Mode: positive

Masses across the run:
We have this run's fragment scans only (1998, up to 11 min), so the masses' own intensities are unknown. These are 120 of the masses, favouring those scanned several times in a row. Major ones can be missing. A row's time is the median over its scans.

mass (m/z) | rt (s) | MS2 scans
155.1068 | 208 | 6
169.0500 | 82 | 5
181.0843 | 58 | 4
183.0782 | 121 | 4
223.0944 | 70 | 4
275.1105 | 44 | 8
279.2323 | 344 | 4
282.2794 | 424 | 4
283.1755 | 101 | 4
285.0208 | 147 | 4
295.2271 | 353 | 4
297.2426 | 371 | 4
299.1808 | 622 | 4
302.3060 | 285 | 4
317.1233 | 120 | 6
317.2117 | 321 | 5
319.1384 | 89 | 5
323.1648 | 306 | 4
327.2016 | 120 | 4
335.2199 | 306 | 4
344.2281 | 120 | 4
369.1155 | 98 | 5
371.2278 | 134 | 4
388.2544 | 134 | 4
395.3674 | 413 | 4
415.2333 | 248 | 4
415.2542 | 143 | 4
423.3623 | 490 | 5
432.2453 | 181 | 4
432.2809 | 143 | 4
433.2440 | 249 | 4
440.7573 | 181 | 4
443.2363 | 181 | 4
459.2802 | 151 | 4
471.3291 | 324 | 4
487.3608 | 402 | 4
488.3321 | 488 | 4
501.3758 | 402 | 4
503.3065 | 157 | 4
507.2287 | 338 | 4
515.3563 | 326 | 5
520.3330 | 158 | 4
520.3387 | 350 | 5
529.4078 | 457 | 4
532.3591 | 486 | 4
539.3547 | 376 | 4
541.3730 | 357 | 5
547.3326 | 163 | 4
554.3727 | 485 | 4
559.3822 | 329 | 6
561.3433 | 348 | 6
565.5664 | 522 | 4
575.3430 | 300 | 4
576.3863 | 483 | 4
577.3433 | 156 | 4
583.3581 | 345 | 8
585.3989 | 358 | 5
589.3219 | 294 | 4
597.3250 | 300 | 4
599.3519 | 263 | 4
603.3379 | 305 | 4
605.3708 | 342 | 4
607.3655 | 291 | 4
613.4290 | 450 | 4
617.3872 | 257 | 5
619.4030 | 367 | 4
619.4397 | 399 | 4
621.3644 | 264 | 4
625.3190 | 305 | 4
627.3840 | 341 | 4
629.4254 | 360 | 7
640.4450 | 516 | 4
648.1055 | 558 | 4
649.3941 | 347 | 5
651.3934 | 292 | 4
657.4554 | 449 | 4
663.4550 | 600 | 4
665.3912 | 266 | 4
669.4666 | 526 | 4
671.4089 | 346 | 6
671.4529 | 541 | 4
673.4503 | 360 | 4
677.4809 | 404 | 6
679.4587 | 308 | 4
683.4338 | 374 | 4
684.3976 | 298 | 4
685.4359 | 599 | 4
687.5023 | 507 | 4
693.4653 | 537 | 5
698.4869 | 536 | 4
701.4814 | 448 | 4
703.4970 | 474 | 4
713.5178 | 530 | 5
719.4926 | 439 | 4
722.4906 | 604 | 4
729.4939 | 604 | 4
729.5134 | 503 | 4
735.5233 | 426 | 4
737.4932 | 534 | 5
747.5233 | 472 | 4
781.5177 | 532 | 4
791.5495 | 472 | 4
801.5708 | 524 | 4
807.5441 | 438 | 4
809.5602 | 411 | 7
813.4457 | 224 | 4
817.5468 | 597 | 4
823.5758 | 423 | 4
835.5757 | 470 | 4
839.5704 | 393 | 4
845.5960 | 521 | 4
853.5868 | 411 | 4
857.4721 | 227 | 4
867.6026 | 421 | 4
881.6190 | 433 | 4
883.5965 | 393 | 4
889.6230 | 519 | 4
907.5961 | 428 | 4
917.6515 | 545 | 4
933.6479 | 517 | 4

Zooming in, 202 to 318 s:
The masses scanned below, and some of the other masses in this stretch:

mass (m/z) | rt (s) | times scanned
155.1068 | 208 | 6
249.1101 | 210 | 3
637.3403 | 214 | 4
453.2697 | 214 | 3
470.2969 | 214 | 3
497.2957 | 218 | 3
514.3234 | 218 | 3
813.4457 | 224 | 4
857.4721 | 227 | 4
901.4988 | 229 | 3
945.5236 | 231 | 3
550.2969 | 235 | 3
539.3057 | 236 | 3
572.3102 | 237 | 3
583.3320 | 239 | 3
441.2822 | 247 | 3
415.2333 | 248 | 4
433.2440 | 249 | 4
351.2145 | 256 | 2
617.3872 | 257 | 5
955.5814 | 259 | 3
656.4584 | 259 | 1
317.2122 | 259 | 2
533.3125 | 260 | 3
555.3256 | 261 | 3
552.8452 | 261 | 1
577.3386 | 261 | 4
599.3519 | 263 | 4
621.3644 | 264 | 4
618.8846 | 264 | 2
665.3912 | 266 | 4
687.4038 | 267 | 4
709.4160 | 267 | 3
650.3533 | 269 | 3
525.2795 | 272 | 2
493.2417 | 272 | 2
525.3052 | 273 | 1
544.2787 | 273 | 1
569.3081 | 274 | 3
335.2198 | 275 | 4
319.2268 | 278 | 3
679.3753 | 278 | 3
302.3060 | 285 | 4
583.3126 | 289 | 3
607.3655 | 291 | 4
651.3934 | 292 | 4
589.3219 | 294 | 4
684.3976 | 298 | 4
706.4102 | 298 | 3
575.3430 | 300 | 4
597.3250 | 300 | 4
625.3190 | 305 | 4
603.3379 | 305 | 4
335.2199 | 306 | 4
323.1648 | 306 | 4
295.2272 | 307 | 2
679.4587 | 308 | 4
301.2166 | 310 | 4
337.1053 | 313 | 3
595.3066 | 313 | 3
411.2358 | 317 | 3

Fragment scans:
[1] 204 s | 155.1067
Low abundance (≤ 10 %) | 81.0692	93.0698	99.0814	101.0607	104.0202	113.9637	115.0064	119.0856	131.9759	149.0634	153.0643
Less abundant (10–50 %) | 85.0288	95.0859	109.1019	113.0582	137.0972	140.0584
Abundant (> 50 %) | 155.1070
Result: Ion C9H15O2+, likely [M+H]+ of C9H14O2; structure open. This scan alone may not settle the call.
Peak formulas, by exact mass: 155.1070: C9H15O2+ (precursor); 137.0972: C9H13O+; 119.0856: C9H11+; 109.1019: C8H13+; 101.0607: C5H9O2+; 99.0814: C6H11O+; 95.0859: C7H11+; 93.0698: C7H9+; 85.0288: C4H5O2+; 81.0692: C6H9+
Possible structures for C9H14O2 [M+H]+ (probability): 5-pent-1-enyloxolan-2-one, CCCC=CC1CCC(=O)O1 0.13; 5-(3-methylbut-1-enyl)oxolan-2-one, CC(C)C=CC1CCC(=O)O1 0.04; not listed 0.83

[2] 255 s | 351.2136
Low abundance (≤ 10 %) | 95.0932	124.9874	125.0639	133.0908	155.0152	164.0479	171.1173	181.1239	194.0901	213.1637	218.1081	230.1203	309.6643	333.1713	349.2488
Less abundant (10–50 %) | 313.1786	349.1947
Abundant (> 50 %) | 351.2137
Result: Tentative composition C18H32NaO5+. This scan alone may not settle the call.

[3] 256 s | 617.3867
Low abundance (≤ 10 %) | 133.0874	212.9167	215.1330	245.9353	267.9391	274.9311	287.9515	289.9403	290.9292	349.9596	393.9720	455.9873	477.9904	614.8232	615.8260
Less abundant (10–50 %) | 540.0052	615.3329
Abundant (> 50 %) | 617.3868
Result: Tentative composition C30H58NaO11+. This scan alone may not settle the call.

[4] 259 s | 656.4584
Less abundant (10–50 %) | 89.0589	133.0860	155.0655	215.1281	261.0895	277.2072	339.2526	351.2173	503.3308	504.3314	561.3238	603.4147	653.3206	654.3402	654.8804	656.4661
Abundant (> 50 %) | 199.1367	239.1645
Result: Formula: undetermined. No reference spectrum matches.

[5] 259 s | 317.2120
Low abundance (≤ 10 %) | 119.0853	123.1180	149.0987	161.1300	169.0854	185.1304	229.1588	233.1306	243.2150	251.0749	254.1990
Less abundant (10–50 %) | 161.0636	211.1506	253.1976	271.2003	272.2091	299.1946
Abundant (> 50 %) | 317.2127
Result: Tentative composition C20H29O3+.

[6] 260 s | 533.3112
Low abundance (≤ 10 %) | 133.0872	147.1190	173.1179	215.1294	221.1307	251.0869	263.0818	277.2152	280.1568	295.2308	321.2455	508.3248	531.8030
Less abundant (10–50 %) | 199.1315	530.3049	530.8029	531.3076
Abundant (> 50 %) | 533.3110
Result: Tentative composition C30H45O8+. This scan alone may not settle the call.

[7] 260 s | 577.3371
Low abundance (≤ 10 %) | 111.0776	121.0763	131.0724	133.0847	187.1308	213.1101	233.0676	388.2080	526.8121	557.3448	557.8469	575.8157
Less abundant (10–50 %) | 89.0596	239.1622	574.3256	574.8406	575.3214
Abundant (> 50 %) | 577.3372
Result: Tentative composition C32H49O9+. This scan alone may not settle the call.

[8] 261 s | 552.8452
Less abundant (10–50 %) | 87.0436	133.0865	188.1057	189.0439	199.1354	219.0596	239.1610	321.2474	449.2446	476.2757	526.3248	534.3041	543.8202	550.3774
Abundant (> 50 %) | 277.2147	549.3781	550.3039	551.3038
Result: Formula: undetermined. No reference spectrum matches.

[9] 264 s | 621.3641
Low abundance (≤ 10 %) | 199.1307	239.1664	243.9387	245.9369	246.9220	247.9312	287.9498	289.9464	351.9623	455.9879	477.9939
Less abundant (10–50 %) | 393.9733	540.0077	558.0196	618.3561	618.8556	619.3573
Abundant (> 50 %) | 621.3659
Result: Tentative composition C34H53O10+. The call may need more than this one scan. Much of the strong signal is not assigned to this ion.

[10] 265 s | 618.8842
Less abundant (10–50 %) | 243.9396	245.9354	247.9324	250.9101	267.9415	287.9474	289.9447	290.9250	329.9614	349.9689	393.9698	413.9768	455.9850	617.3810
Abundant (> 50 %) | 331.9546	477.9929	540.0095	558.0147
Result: Reads as inorganic or metal-containing ion.

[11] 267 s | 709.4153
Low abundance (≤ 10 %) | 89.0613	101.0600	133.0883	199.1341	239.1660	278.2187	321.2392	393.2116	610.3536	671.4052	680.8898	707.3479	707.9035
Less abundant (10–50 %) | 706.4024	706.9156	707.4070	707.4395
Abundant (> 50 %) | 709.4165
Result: By mass alone: 101.0600 C5H9O2+. Formula: undetermined. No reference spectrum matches.

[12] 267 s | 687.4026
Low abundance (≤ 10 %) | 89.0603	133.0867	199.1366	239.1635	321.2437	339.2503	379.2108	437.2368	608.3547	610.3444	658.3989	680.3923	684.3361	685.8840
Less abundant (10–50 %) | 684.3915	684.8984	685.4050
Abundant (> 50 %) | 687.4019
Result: By mass alone: 89.0603 C4H9O2+. Commonly read as 89.0603 (polyethylene glycol unit), though other structures fit. Formula: undetermined. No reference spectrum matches.

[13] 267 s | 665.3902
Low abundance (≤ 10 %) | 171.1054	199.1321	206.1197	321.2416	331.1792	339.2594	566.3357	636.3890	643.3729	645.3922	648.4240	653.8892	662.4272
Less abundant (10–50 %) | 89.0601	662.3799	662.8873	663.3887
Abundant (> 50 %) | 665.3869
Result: By mass alone: 89.0601 C4H9O2+. Commonly read as 89.0601 (polyethylene glycol unit), though other structures fit. Formula: undetermined. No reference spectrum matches.

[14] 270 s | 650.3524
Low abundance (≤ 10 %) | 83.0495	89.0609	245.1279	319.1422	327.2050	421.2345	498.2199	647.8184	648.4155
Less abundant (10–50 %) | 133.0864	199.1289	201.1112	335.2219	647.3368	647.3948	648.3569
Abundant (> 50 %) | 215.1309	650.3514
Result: By mass alone: 83.0495 C5H7O+. Formula: undetermined. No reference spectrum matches.

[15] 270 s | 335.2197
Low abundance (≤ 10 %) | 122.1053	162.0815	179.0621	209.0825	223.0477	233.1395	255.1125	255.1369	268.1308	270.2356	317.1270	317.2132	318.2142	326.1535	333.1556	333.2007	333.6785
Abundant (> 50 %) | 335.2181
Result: Tentative composition C18H32NaO4+. This scan alone may not settle the call.

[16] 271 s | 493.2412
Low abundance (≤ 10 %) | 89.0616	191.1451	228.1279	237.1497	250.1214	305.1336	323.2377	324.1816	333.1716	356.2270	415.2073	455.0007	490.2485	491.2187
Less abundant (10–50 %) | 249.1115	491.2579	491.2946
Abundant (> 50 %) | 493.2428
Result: Tentative composition C24H38NaO9+. This ion alone may not settle the call.

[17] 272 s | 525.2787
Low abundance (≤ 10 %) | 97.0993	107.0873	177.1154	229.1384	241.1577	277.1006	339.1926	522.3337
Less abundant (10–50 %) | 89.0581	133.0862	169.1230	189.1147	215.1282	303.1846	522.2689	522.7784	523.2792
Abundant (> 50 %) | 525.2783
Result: By mass alone: 169.1230 C10H17O2+. Formula: undetermined. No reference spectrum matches.

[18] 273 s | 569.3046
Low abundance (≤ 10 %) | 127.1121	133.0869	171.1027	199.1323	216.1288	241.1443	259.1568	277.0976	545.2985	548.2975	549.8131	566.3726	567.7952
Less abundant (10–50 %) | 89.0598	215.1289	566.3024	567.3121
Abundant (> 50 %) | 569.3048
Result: By mass alone: 127.1121 C8H15O+, 89.0598 C4H9O2+. Commonly read as 89.0598 (polyethylene glycol unit), though other structures fit. Formula: undetermined. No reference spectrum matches.

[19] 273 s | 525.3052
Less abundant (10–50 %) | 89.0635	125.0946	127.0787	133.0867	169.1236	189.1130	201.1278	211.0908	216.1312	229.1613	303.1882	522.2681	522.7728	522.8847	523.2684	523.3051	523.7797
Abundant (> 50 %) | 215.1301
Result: Tentative composition C28H45O9+. This scan alone may not settle the call.

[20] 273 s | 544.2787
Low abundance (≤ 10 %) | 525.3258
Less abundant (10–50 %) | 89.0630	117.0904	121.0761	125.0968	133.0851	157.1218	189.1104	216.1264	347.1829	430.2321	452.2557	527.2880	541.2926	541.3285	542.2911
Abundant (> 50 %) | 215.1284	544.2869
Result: By mass alone: 125.0968 C8H13O+, 121.0761 C7H9N2+. Formula: undetermined. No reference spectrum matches.

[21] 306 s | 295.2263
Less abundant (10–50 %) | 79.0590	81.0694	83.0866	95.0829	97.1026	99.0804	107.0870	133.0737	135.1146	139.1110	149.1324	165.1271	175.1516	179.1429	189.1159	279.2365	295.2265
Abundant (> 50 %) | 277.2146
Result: Tentative composition C18H31O3+.

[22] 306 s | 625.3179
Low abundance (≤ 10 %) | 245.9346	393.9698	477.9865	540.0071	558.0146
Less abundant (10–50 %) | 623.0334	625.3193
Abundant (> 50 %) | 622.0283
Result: Tentative composition C30H50NaO12+. This ion alone may not settle the call. Much of the strong signal is not assigned to this ion.

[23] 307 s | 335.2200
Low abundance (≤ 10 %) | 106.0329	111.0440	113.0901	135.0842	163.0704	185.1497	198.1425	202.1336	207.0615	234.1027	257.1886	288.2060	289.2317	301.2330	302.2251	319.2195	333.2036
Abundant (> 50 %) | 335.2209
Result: Tentative composition C18H32NaO4+. This scan alone may not settle the call.

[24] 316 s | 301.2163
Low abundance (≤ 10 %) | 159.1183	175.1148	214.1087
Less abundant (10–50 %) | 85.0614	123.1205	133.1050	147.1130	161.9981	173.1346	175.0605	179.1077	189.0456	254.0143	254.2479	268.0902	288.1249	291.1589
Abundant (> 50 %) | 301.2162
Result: Tentative composition C20H29O2+. Much of the strong signal is not assigned to this ion.

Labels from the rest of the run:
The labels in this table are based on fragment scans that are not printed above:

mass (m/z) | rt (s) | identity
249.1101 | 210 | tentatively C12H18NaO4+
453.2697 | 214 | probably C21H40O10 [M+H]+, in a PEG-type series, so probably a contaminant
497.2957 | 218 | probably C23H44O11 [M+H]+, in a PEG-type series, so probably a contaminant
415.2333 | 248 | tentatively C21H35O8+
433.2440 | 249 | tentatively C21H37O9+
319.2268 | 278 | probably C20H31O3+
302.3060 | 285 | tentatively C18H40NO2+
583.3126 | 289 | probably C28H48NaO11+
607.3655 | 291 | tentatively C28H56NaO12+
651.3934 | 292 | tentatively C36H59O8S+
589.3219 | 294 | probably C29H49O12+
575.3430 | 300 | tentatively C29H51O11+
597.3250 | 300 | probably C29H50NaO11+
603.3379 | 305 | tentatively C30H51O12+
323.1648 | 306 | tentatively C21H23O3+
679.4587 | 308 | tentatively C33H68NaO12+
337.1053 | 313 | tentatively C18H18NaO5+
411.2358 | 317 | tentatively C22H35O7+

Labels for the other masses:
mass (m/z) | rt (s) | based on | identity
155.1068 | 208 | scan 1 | probably C9H14O2 [M+H]+
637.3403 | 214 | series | probably a PEG-type polymer or detergent, in a series 44.026 Da apart in neutral mass
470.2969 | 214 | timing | probably [M+NH4]+ of the molecule that gives 453.2697 (C21H40O10), in a PEG-type series, so probably a contaminant
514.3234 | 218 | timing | probably [M+NH4]+ of the molecule that gives 497.2957 (C23H44O11), in a PEG-type series, so probably a contaminant
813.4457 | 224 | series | probably a PEG-type polymer or detergent, in a series 44.026 Da apart in neutral mass
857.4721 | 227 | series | probably a PEG-type polymer or detergent, in a series 44.026 Da apart in neutral mass
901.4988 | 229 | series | probably a PEG-type polymer or detergent, in a series 44.026 Da apart in neutral mass
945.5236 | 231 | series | probably a PEG-type polymer or detergent, in a series 44.026 Da apart in neutral mass
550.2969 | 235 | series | probably a PEG-type polymer or detergent, in a series 44.026 Da apart in neutral mass
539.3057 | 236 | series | probably a PEG-type polymer or detergent, in a series 44.026 Da apart in neutral mass
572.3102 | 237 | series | probably a PEG-type polymer or detergent, in a series 44.026 Da apart in neutral mass
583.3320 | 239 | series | probably a PEG-type polymer or detergent, in a series 44.026 Da apart in neutral mass
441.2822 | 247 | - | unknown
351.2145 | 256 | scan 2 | tentatively C18H32NaO5+
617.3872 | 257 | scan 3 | tentatively C30H58NaO11+
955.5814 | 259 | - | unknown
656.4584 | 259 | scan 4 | unknown
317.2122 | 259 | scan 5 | tentatively C20H29O3+
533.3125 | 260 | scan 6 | tentatively C30H45O8+, in a PEG-type series, so probably a contaminant
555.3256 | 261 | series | probably a PEG-type polymer or detergent, in a series 44.026 Da apart in neutral mass
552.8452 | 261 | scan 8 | unknown
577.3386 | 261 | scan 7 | tentatively C32H49O9+, in a PEG-type series, so probably a contaminant
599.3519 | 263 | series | probably a PEG-type polymer or detergent, in a series 44.026 Da apart in neutral mass
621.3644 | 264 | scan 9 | tentatively C34H53O10+ (the spectrum may be mixed), in a PEG-type series, so probably a contaminant
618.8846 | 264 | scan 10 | probably an inorganic or metal-containing ion, in a PEG-type series, so probably a contaminant
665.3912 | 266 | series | probably a PEG-type polymer or detergent, in a series 44.026 Da apart in neutral mass
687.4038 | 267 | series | probably a PEG-type polymer or detergent, in a series 44.026 Da apart in neutral mass
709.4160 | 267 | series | probably a PEG-type polymer or detergent, in a series 44.026 Da apart in neutral mass
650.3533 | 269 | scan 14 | unknown
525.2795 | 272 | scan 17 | unknown
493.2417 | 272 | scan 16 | tentatively C24H38NaO9+
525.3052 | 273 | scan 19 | tentatively C28H45O9+
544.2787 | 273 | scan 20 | unknown
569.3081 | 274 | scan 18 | unknown
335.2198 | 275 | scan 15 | tentatively C18H32NaO4+
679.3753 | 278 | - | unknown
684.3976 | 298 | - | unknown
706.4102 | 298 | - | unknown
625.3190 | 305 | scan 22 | tentatively C30H50NaO12+ (the spectrum may be mixed)
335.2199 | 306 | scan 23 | tentatively C18H32NaO4+
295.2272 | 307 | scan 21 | tentatively C18H31O3+
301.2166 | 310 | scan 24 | tentatively C20H29O2+ (the spectrum may be mixed)
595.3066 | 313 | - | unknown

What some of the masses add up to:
- At 214 s, 2 masses probably come from one molecule, C21H40O10, in a PEG-type series, so probably a contaminant: 453.2697 [M+H]+ and 470.2969 [M+NH4]+.
- At 218 s, 2 masses probably come from one molecule, C23H44O11, in a PEG-type series, so probably a contaminant: 497.2957 [M+H]+ and 514.3234 [M+NH4]+.